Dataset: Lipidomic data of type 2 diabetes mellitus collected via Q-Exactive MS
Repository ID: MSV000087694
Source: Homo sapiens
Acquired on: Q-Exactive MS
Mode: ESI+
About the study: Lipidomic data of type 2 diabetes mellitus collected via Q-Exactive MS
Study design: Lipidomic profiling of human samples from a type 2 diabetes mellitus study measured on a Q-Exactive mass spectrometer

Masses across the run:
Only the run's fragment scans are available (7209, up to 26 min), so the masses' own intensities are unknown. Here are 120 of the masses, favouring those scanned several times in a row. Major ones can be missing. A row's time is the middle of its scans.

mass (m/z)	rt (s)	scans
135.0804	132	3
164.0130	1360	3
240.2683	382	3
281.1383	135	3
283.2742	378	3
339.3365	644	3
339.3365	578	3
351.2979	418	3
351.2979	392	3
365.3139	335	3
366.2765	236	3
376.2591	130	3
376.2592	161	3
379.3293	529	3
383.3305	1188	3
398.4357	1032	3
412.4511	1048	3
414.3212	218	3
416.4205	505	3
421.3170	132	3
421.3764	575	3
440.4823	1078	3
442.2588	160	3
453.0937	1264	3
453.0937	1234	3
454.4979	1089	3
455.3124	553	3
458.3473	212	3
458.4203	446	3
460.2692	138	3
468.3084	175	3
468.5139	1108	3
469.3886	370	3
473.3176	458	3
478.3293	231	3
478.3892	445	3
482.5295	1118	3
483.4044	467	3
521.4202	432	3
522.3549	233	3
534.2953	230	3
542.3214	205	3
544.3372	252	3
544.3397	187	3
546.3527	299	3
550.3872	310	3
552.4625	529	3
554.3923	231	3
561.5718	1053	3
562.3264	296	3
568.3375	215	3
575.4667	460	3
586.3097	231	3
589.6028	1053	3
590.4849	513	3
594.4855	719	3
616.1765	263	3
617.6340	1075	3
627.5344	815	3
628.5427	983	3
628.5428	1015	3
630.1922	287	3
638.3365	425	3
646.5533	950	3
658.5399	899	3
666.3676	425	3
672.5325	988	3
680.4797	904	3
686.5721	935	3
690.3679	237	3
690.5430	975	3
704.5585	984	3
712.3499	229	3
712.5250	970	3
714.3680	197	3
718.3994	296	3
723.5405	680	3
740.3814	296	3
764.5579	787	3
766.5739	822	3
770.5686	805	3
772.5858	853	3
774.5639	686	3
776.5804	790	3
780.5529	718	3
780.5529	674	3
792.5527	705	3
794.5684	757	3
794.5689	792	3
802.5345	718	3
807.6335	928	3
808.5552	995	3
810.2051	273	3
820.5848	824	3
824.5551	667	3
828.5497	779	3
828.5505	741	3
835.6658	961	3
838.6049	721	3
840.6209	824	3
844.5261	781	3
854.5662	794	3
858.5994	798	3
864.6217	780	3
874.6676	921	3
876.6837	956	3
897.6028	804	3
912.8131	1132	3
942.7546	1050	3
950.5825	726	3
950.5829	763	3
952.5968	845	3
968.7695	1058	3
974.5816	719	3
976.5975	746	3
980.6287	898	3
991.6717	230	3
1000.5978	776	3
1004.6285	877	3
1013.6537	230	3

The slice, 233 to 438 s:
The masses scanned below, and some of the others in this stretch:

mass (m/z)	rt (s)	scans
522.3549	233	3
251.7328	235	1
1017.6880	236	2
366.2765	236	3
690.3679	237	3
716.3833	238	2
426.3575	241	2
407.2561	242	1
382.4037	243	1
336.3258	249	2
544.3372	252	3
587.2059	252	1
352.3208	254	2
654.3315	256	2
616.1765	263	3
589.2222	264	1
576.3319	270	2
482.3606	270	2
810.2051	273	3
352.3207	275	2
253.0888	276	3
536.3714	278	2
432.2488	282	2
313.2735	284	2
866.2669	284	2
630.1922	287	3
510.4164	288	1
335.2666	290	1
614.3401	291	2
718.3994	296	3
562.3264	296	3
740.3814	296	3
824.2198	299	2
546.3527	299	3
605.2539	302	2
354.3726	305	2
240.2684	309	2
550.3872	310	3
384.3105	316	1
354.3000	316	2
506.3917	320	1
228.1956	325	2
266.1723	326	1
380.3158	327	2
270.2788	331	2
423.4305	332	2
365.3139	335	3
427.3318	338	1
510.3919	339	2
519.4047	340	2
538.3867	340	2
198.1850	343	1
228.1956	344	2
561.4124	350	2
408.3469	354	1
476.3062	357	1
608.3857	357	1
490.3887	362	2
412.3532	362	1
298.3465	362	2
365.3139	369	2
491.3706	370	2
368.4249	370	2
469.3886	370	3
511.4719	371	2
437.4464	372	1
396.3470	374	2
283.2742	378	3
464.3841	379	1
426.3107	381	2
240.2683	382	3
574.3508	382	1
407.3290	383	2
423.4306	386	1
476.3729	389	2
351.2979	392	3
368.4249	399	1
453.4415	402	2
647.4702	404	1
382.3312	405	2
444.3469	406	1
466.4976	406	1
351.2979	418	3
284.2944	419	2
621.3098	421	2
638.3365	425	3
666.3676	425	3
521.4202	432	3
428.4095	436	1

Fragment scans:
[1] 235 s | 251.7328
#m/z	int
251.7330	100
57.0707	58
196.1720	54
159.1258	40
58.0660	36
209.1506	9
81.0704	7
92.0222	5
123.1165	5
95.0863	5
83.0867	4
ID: Not annotated.

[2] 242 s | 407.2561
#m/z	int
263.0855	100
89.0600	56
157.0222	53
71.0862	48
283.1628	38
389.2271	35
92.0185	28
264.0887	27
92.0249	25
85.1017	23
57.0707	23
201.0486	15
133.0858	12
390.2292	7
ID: Low-mass fragments fit 92.0249 C4H2N3+, 89.0600 C4H9O2+, 85.1017 C6H13+, 71.0862 C5H11+.

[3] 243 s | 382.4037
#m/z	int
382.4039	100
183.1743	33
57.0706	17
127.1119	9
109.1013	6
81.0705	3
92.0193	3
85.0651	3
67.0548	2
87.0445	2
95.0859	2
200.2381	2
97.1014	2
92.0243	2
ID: Low-mass fragments fit 127.1119 C8H15O+, 109.1013 C8H13+, 97.1014 C7H13+, 95.0859 C7H11+, 92.0243 C4H2N3+, 87.0445 C4H7O2+, 85.0651 C5H9O+, 81.0705 C6H9+, 67.0548 C5H7+.

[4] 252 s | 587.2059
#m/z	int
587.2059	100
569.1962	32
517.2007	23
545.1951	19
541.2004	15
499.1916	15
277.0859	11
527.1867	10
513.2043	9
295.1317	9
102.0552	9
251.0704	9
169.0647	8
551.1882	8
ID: Neutral losses: H2O to 569.1962, C2H4O2 to 527.1867. Low-mass fragments fit 102.0552 C4H8NO2+.

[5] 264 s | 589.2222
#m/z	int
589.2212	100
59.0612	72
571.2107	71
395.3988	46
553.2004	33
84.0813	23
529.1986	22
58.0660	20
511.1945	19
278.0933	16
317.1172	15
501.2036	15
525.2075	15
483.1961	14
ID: Neutral losses: CH2O2 + H2O to 525.2075. Low-mass fragments fit 84.0813 C5H10N+.

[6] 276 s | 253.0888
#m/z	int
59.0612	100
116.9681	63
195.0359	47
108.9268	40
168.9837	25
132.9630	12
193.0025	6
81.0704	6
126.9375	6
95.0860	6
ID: Low-mass fragments fit 95.0860 C7H11+, 81.0704 C6H9+.

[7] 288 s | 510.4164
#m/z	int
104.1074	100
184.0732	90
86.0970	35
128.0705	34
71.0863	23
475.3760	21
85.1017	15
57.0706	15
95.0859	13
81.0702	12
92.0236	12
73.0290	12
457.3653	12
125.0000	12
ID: Low-mass fragments fit 104.1074 C5H14NO+, 95.0859 C7H11+, 86.0970 C5H12N+, 85.1017 C6H13+, 81.0702 C6H9+, 73.0290 C3H5O2+.

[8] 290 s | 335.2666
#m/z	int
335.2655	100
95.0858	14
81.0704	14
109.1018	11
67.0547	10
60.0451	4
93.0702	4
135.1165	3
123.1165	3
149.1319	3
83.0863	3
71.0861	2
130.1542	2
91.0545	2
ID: Low-mass fragments fit 109.1018 C8H13+, 95.0858 C7H11+, 93.0702 C7H9+, 91.0545 C7H7+, 81.0704 C6H9+, 71.0861 C5H11+, 67.0547 C5H7+.

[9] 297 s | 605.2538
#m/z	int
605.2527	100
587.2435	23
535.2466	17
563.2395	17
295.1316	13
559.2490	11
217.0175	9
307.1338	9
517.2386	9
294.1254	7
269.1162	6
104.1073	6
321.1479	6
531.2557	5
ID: Neutral losses: C2H2O3 to 531.2557. Low-mass fragments fit 104.1073 C5H14NO+.

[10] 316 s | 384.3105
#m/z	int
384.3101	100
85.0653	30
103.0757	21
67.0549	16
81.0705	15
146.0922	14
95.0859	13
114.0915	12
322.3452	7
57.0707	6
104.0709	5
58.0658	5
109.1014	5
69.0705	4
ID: Ion formula probably C22H42NO4+.
Peaks:
  384.3101: C22H42NO4+ precursor
  114.0915: C6H12NO+
  109.1014: C8H13+
  104.0709: C4H10NO2+
  103.0757: C5H11O2+
  95.0859: C7H11+
  85.0653: C5H9O+
  81.0705: C6H9+
  69.0705: C5H9+
  67.0549: C5H7+
  58.0658: C3H8N+
  57.0707: C4H9+

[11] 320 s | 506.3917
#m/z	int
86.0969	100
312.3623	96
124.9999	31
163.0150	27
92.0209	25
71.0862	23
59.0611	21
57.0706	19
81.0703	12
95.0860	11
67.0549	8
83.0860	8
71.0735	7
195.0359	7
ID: Low-mass fragments fit 95.0860 C7H11+, 86.0969 C5H12N+, 83.0860 C6H11+, 81.0703 C6H9+.

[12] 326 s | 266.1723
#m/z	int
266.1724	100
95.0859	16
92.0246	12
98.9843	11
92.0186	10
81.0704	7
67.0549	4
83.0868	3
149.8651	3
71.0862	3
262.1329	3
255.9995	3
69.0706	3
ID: The ion is C13H25NNaO3+. Another ion of the same compound would help confirm this.
Peaks:
  266.1724: C13H25NNaO3+ precursor
  95.0859: C7H11+
  81.0704: C6H9+
  71.0862: C5H11+
  69.0706: C5H9+
  67.0549: C5H7+

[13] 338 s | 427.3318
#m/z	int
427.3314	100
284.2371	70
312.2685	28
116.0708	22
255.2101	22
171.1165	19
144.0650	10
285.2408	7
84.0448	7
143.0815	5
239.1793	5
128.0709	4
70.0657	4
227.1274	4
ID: Ion formula probably C27H43N2O2+.

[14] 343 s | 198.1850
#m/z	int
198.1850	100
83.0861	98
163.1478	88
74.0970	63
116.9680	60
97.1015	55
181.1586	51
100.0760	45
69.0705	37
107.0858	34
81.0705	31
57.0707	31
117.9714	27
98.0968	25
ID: The ion is C12H24NO+.
Peaks:
  198.1850: C12H24NO+ precursor
  181.1586: C12H21O+ (NH3 lost)
  163.1478: C12H19+ (H2O + NH3 lost)
  107.0858: C8H11+
  100.0760: C5H10NO+ (C7H14 lost)
  98.0968: C6H12N+
  97.1015: C7H13+
  83.0861: C6H11+
  81.0705: C6H9+
  74.0970: C4H12N+
  69.0705: C5H9+
  57.0707: C4H9+

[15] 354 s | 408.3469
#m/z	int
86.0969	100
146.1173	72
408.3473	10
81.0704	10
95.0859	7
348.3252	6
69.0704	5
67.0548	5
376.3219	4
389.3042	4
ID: Ion C25H46NO3+, likely [M+H]+ of C25H45NO3; structure open.
Peaks:
  408.3473: C25H46NO3+ precursor
  146.1173: C7H16NO2+
  95.0859: C7H11+
  86.0969: C5H12N+
  81.0704: C6H9+
  69.0704: C5H9+
  67.0548: C5H7+

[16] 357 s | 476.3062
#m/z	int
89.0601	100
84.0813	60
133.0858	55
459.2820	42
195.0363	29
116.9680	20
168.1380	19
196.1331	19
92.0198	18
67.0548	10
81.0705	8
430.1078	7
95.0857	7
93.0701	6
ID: Ion formula probably C20H46NO11+. Likely class: Organooxygen compounds.
Peaks:
  459.2820: C20H43O11+ (NH3 lost)
  196.1331: C11H18NO2+
  168.1380: C10H18NO+
  133.0858: C6H13O3+
  95.0857: C7H11+
  93.0701: C7H9+
  89.0601: C4H9O2+
  81.0705: C6H9+
  67.0548: C5H7+

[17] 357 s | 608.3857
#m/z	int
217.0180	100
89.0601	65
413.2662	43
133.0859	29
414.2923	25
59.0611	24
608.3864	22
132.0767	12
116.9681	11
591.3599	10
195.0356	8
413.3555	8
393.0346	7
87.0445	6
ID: The ion is C26H58NO14+.

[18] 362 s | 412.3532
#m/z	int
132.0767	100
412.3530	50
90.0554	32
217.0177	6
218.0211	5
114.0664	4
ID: Formula candidates: C23H46N3O3+, score 0.84. If right, neutral C23H45N3O3, [M+H]+. Assuming C23H46N3O3+: fragment formulas: 132.0767 C4H10N3O2+, 114.0664 C4H8N3O+, 90.0554 C3H8NO2+.

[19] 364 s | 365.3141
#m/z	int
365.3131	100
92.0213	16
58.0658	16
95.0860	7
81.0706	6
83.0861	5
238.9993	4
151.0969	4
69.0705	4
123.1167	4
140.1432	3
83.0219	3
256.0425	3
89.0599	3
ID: Low-mass fragments fit 151.0969 C6H15O4+, 95.0860 C7H11+, 89.0599 C4H9O2+, 83.0861 C6H11+, 69.0705 C5H9+.

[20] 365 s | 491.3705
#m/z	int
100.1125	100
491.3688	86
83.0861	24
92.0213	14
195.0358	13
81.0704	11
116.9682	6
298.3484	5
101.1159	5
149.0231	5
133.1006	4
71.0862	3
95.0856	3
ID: Low-mass fragments fit 100.1125 C6H14N+, 83.0861 C6H11+, 81.0704 C6H9+.

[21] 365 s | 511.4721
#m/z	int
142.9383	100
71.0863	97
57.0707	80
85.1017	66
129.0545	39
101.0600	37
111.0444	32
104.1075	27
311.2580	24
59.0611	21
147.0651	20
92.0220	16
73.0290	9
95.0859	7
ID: The ion is C32H63O4+. Likely class: Fatty Acyls.
Peaks:
  311.2580: C19H35O3+
  147.0651: C6H11O4+
  129.0545: C6H9O3+
  111.0444: C6H7O2+
  101.0600: C5H9O2+
  95.0859: C7H11+
  85.1017: C6H13+
  73.0290: C3H5O2+
  71.0863: C5H11+
  57.0707: C4H9+

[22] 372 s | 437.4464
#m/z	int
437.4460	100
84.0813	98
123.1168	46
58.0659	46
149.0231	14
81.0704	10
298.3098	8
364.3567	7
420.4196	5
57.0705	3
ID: Ion C28H57N2O+, likely [M+H]+ of C28H56N2O; structure open.
Peaks:
  437.4460: C28H57N2O+ precursor
  123.1168: C9H15+
  84.0813: C5H10N+
  81.0704: C6H9+
  58.0659: C3H8N+
Candidates for C28H56N2O [M+H]+, with the chance of each:
  CCCCCCCCCCCCCCCCCCC(=O)NC1CC(C)(C)NC(C)(C)C1 (in silico) 0.19
  none of these 0.81

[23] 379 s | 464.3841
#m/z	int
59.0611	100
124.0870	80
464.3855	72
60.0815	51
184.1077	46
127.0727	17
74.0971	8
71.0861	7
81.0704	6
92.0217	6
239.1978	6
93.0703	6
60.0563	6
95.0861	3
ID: Low-mass fragments fit 124.0870 C6H10N3+, 93.0703 C7H9+, 81.0704 C6H9+, 74.0971 C4H12N+, 71.0861 C5H11+.

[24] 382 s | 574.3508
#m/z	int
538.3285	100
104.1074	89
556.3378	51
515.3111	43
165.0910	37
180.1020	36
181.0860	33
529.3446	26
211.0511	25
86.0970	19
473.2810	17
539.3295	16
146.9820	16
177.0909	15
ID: Low-mass fragments fit 104.1074 C5H14NO+, 86.0970 C5H12N+.

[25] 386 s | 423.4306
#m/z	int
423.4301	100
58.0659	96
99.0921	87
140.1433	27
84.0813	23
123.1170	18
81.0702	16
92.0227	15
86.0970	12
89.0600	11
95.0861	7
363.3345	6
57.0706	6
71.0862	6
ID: Ion C27H55N2O+, likely [M+H]+ of C27H54N2O; structure open.
Peaks:
  423.4301: C27H55N2O+ precursor
  140.1433: C9H18N+
  123.1170: C9H15+
  99.0921: C5H11N2+
  95.0861: C7H11+
  86.0970: C5H12N+
  84.0813: C5H10N+
  81.0702: C6H9+
  71.0862: C5H11+
  58.0659: C3H8N+
  57.0706: C4H9+
Candidates for C27H54N2O [M+H]+, with the chance of each:
  N-(2,2,6,6-tetramethylpiperidin-4-yl)octadecanamide, CCCCCCCCCCCCCCCCCC(=O)NC1CC(C)(C)NC(C)(C)C1 0.39
  none of these 0.61

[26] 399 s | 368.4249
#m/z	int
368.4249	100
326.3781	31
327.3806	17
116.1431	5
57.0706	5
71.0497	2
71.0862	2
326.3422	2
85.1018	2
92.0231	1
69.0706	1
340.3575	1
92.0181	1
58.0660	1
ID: The ion is C25H54N+. Likely class: Organonitrogen compounds.
Peaks:
  368.4249: C25H54N+ precursor
  326.3781: C22H48N+ (C3H6 lost)
  116.1431: C7H18N+
  85.1018: C6H13+
  71.0862: C5H11+
  69.0706: C5H9+
  57.0706: C4H9+

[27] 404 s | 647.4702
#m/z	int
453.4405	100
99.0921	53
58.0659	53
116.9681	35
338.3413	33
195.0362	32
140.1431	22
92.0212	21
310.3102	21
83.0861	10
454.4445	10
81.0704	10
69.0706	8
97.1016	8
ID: Low-mass fragments fit 99.0921 C5H11N2+, 97.1016 C7H13+, 83.0861 C6H11+, 81.0704 C6H9+.

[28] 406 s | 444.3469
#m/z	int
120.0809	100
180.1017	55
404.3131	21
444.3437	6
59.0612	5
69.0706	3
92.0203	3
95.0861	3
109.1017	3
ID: Ion C28H46NO3+, likely [M+H]+ of C28H45NO3; structure open.
Peaks:
  444.3437: C28H46NO3+ precursor
  180.1017: C10H14NO2+
  120.0809: C8H10N+
Candidates for C28H45NO3 [M+H]+, with the chance of each:
  CCCCCCCCCCCCCCCC=CC(=O)NC(Cc1ccccc1)C(=O)OC (in silico) 0.19
  none of these 0.81

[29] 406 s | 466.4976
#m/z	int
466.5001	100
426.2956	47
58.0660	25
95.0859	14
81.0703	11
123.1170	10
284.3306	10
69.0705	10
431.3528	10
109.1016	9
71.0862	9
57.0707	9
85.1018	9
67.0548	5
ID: Ion formula probably C31H64NO+. This scan alone may not settle the call.
Peaks:
  466.5001: C31H64NO+ precursor
  123.1170: C9H15+
  109.1016: C8H13+
  95.0859: C7H11+
  85.1018: C6H13+
  81.0703: C6H9+
  71.0862: C5H11+
  69.0705: C5H9+
  67.0548: C5H7+
  58.0660: C3H8N+
  57.0707: C4H9+
Candidates for C31H63NO [M+H]+, with the chance of each:
  2-aminohentriacont-3-en-1-ol, CCCCCCCCCCCCCCCCCCCCCCCCCCCC=CC(N)CO 0.06
  1-aminohentriacont-3-en-2-ol, CCCCCCCCCCCCCCCCCCCCCCCCCCCC=CC(O)CN 0.05
  hentriacontanamide, CCCCCCCCCCCCCCCCCCCCCCCCCCCCCCC(N)=O 0.04
  none of these 0.85

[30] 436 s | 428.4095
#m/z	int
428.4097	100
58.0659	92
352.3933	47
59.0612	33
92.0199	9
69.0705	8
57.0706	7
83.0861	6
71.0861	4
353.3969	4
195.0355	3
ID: The ion is C26H54NO3+.
Peaks:
  428.4097: C26H54NO3+ precursor
  83.0861: C6H11+
  69.0705: C5H9+
  58.0659: C3H8N+
  57.0706: C4H9+

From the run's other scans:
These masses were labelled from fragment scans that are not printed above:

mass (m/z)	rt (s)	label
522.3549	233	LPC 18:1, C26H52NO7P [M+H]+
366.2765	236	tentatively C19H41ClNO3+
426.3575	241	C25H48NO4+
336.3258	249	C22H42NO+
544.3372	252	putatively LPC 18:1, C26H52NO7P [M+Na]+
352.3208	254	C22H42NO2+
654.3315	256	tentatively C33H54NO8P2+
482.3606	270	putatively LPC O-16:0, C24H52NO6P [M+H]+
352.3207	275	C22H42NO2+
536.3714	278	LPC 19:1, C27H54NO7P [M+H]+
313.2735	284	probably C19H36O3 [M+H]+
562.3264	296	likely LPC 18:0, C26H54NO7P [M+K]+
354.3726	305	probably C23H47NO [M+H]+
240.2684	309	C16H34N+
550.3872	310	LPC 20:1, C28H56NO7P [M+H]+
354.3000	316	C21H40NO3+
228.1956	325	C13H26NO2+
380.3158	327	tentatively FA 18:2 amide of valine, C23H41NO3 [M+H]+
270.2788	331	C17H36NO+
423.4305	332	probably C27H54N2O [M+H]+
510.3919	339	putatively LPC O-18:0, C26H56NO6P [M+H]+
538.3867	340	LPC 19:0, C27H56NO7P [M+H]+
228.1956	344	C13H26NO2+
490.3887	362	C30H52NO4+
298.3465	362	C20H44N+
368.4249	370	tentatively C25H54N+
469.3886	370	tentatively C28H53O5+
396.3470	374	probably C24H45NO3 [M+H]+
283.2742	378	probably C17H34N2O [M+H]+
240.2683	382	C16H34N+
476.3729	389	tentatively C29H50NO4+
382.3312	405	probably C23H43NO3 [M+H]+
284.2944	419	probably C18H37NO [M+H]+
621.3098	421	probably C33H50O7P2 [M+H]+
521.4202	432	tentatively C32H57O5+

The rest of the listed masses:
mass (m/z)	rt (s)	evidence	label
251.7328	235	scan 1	unknown
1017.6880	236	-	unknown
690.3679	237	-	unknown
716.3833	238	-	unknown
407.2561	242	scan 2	unknown
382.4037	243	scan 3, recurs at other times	unknown (perhaps background, or a peak's tail)
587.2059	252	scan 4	unknown
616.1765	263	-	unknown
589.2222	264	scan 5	unknown
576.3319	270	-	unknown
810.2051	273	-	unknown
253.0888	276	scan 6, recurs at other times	unknown (perhaps background, or a peak's tail)
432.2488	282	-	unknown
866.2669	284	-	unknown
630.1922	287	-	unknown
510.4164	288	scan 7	unknown
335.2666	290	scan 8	unknown
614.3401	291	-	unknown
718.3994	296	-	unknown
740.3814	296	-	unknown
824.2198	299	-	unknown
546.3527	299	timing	probably [M+Na]+ of the molecule that gives 562.3264 (likely LPC 18:0)
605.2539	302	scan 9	unknown
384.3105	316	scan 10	tentatively C22H42NO4+
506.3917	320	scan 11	unknown
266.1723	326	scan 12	probably C13H25NNaO3+
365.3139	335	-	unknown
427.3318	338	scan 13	tentatively C27H43N2O2+
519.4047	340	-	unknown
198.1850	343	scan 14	C12H24NO+
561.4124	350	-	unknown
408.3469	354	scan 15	probably C25H45NO3 [M+H]+
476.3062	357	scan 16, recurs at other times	tentatively C20H46NO11+ (perhaps background, or a peak's tail)
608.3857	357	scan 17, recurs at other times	probably C26H58NO14+ (perhaps background, or a peak's tail)
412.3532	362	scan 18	unknown
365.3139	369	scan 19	unknown
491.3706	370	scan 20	unknown
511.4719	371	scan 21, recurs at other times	C32H63O4+ (perhaps background, or a peak's tail)
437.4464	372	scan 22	probably C28H56N2O [M+H]+
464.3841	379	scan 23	unknown
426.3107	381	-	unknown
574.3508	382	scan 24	unknown
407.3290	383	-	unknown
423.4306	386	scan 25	probably C27H54N2O [M+H]+
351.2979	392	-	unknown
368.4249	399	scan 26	C25H54N+
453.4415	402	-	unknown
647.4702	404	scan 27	unknown
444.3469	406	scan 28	probably C28H45NO3 [M+H]+
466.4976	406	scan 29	tentatively C31H64NO+
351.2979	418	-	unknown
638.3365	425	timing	probably [M+NH4]+ of the molecule that gives 621.3098 (C33H50O7P2)
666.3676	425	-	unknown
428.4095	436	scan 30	C26H54NO3+

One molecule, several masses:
- At 296 s, 2 masses probably come from one molecule, likely LPC 18:0 (C26H54NO7P): 562.3264 [M+K]+ and 546.3527 [M+Na]+.
- At 421 s, 2 masses probably come from one molecule, C33H50O7P2: 621.3098 [M+H]+ and 638.3365 [M+NH4]+.